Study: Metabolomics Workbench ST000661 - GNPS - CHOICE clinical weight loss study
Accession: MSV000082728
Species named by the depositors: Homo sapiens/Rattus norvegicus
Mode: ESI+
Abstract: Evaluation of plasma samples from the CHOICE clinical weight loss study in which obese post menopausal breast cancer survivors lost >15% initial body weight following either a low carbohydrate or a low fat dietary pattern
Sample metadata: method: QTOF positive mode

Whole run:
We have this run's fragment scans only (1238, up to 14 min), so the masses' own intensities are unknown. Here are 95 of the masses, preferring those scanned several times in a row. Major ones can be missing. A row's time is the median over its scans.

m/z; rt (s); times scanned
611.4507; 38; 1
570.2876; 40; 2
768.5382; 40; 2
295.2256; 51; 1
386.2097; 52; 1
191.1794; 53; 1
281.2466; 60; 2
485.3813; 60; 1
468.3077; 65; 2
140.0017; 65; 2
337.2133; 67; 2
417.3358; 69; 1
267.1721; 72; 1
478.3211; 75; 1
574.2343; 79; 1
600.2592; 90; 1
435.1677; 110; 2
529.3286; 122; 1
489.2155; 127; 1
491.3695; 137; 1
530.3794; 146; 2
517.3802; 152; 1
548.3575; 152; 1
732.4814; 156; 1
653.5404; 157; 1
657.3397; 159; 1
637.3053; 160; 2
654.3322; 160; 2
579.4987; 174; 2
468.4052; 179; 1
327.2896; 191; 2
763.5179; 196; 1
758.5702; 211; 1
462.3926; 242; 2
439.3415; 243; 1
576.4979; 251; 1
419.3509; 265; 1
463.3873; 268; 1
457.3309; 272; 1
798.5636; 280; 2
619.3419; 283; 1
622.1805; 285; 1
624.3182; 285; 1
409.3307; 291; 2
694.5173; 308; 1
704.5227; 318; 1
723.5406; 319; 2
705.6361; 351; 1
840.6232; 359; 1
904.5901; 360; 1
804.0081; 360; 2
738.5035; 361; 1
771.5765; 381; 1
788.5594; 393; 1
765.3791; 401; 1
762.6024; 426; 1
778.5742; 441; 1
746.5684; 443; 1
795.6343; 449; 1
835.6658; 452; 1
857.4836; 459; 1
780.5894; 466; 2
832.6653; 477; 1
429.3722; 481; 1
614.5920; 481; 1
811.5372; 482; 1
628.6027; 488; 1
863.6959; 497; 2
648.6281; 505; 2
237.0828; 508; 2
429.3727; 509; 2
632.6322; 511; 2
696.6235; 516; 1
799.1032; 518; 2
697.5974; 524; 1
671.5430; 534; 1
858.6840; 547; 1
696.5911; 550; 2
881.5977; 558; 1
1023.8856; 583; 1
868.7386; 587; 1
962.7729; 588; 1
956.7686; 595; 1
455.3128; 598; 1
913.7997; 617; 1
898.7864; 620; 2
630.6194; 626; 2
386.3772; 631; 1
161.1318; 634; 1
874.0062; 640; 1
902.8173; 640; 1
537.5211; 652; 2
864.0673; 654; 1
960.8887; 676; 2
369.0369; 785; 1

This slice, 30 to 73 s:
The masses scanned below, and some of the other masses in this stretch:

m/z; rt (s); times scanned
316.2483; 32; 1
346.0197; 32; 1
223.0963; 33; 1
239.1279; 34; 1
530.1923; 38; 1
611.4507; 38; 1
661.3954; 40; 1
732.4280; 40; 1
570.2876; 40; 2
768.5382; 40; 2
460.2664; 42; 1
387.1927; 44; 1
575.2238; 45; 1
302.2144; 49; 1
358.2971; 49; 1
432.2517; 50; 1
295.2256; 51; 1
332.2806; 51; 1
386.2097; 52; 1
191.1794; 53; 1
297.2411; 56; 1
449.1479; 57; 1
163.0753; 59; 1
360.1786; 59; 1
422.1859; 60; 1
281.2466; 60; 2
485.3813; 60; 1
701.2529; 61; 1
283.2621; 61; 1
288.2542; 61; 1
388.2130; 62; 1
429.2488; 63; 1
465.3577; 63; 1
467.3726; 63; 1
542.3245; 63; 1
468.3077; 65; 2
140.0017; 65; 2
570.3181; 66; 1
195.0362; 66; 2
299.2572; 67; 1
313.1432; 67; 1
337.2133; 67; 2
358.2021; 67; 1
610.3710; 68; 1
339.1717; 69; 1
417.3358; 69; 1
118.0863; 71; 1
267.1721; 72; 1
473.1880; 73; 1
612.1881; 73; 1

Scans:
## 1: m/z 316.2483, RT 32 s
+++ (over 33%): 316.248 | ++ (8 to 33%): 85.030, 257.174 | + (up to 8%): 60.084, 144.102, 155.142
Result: Lipid CAR 10:0 (C17H33NO4, [M+H]+), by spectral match. Belongs to acylcarnitine.
Assigned peaks: 316.248 = precursor | 257.174 = C14H25O4+ (loss of C3H9N) | 155.142 = C10H19O+ | 144.102 = C7H14NO2+

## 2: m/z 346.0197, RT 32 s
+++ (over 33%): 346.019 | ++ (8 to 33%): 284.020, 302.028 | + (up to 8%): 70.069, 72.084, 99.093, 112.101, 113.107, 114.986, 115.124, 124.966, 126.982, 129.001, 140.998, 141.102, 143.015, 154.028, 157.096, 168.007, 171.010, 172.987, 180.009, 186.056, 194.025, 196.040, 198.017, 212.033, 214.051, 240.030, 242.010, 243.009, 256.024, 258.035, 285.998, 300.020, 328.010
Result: Likely metal adduct ion. Estimated probability 0.65.

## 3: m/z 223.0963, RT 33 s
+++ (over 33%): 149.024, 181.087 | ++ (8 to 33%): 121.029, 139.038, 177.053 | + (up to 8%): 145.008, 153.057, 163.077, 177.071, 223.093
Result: The ion is C12H15O4+. Estimated probability 1.00.
Assigned peaks: 181.087 = C10H13O3+ (loss of C2H2O) | 149.024 = C8H5O3+ (loss of C4H10O) | 139.038 = C7H7O3+ (loss of C5H8O) | 121.029 = C7H5O2+

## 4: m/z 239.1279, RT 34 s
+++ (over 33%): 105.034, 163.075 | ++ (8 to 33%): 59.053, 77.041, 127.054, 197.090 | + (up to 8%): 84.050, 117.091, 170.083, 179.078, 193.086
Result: C13H19O4+; most likely C13H18O4 as [M+H]+. No structure assigned. Estimated probability 0.97. Likely class: Benzene and substituted derivatives.
Possible structures for C13H18O4 [M+H]+ (probability): 1-(2-hydroxypropoxy)propan-2-yl benzoate, CC(O)COCC(C)OC(=O)c1ccccc1 0.18 | 1-(1-hydroxypropan-2-yloxy)propan-2-yl benzoate, CC(CO)OCC(C)OC(=O)c1ccccc1 0.05 | 2-(2-hydroxypropoxy)propyl benzoate, CC(O)COC(C)COC(=O)c1ccccc1 0.03 | 3-(3-hydroxypropoxy)propyl benzoate, O=C(OCCCOCCCO)c1ccccc1 0.03 | something else 0.71
Assigned peaks: 193.086 = C11H13O3+ (loss of C2H6O) | 163.075 = C10H11O2+ (loss of C3H8O2) | 127.054 = C10H7+ | 117.091 = C6H13O2+ | 105.034 = C7H5O+

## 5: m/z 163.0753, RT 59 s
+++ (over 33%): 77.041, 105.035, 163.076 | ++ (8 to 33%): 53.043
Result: The ion is C10H11O2+. A better scan would help confirm this.

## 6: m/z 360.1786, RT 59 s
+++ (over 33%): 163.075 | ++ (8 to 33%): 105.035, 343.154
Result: [M+NH4]+ of C20H22O5; a weak lead is Di(propylene glycol) dibenzoate, CC(COCC(C)OC(=O)c1ccccc1)OC(=O)c1ccccc1 or something close to it. Estimated probability 0.64.
Possible structures for C20H22O5 [M+NH4]+ (probability): Di(propylene glycol) dibenzoate, CC(COCC(C)OC(=O)c1ccccc1)OC(=O)c1ccccc1 0.29 | 2-(2-benzoyloxypropoxy)propyl benzoate, CC(COC(=O)c1ccccc1)OCC(C)OC(=O)c1ccccc1 0.10 | 2-(1-benzoyloxypropan-2-yloxy)propyl benzoate, CC(COC(=O)c1ccccc1)OC(C)COC(=O)c1ccccc1 0.08 | 3-(3-benzoyloxypropoxy)propyl benzoate, O=C(OCCCOCCCOC(=O)c1ccccc1)c1ccccc1 0.07 | something else 0.46
Assigned peaks: 343.154 = C20H23O5+ (loss of NH3) | 163.075 = C10H11O2+

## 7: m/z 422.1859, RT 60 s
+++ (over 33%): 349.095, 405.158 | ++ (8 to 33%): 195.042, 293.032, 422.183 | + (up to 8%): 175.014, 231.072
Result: No confident formula. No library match.

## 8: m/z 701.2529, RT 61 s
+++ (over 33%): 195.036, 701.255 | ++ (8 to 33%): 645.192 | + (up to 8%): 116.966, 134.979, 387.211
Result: C30H47N4O9P2S+ fits the precursor's mass; [M+H]+ of C30H46N4O9P2S. Structure not assigned.
Assigned peaks: 701.255 = precursor | 645.192 = C26H39N4O9P2S+ (loss of C4H8)

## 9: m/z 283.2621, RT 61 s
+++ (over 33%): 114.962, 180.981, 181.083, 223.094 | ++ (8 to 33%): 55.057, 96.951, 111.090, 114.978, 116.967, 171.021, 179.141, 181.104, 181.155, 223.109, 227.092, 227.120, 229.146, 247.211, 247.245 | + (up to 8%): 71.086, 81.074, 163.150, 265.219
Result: Ion formula probably C18H35O2+. A better scan would help confirm this. Some main peaks are unassigned, so the spectrum may be mixed.

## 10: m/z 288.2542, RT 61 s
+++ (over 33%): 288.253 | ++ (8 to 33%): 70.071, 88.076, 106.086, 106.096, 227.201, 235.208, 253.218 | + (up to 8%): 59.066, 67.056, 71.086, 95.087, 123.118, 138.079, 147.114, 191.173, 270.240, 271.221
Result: Ion formula probably C16H34NO3+. A better scan would help confirm this.

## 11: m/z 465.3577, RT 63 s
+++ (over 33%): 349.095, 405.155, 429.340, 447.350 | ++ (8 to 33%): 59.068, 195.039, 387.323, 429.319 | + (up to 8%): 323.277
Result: Ion formula probably C28H49O5+. A better scan would help confirm this.

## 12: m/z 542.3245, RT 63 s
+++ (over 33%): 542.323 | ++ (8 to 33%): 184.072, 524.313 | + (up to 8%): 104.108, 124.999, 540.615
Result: [M+H]+ of LPC 20:5, C28H48NO7P (rule-based lipid annotation).
Assigned peaks: 542.323 = precursor | 524.313 = C28H47NO6P+ (loss of H2O) | 124.999 = C2H6O4P+ | 104.108 = C5H14NO+

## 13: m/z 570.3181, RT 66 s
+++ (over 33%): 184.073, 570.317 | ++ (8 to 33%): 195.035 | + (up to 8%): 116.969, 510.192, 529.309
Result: The ion is C29H49NO8P+. Estimated probability 0.92. Likely class: Glycerophospholipids. A better scan would help confirm this.
Assigned peaks: 570.317 = precursor | 184.073 = C5H15NO4P+

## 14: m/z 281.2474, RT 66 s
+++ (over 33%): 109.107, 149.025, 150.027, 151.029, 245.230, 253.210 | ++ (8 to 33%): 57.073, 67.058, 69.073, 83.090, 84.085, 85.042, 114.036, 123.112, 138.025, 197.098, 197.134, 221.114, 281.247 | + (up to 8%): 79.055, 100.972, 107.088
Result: Ion formula probably C18H33O2+. A better scan would help confirm this. Some main peaks are unassigned, so the spectrum may be mixed.

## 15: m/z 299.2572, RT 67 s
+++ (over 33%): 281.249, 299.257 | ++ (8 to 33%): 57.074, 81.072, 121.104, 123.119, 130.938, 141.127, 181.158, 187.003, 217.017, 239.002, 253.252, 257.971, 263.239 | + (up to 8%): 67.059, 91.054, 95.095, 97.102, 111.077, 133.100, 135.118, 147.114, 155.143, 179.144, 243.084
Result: The ion is C18H35O3+. A better scan would help confirm this.

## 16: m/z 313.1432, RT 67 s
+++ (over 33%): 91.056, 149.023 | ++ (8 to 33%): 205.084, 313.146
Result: The ion is C19H21O4+. A better scan would help confirm this.

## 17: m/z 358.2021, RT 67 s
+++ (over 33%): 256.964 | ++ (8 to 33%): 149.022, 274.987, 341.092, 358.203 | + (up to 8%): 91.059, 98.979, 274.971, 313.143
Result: Likely metal adduct ion. Estimated probability 0.62.

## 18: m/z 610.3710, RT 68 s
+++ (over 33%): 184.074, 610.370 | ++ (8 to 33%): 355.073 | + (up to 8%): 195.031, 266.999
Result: C29H57NO10P+; most likely C29H56NO10P as [M+H]+. No structure assigned. Estimated probability 0.88.
Assigned peaks: 610.370 = precursor | 184.074 = C5H15NO4P+

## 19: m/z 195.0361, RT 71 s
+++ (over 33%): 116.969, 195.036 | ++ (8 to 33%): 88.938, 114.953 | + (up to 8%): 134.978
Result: Likely inorganic or metal-containing ion. Estimated probability 0.80.

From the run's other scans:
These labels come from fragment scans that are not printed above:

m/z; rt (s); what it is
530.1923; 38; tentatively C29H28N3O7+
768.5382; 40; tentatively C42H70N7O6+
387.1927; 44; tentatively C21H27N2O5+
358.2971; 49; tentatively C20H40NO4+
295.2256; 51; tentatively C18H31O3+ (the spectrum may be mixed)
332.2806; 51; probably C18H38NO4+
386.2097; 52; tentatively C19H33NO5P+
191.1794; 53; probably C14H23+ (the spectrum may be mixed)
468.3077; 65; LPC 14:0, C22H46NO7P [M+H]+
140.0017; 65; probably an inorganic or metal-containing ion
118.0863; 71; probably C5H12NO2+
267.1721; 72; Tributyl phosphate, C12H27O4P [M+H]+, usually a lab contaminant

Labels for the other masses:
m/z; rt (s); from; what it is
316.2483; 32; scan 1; putatively CAR 10:0, C17H33NO4 [M+H]+
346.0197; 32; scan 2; probably a metal adduct ion
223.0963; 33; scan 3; C12H15O4+
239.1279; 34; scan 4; probably C13H18O4 [M+H]+
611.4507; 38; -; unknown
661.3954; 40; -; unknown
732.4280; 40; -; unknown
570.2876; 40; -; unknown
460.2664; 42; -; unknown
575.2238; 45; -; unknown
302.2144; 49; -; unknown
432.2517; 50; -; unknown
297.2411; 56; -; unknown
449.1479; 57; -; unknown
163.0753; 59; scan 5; probably C10H11O2+
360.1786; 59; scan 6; tentatively Di(propylene glycol) dibenzoate or an isomer, C20H22O5 [M+NH4]+, usually a lab contaminant
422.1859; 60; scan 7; unknown
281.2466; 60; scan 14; tentatively C18H33O2+ (the spectrum may be mixed)
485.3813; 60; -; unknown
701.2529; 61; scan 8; probably C30H46N4O9P2S [M+H]+
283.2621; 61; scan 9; tentatively C18H35O2+ (the spectrum may be mixed)
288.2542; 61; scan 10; tentatively C16H34NO3+
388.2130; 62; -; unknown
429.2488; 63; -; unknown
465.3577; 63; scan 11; tentatively C28H49O5+
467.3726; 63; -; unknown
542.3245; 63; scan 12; LPC 20:5, C28H48NO7P [M+H]+
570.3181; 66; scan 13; probably C29H49NO8P+
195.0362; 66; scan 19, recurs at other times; probably an inorganic or metal-containing ion (perhaps background, or a peak's tail)
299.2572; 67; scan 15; probably C18H35O3+
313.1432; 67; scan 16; probably C19H21O4+
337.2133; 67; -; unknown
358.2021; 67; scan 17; probably a metal adduct ion
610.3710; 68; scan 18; probably C29H56NO10P [M+H]+
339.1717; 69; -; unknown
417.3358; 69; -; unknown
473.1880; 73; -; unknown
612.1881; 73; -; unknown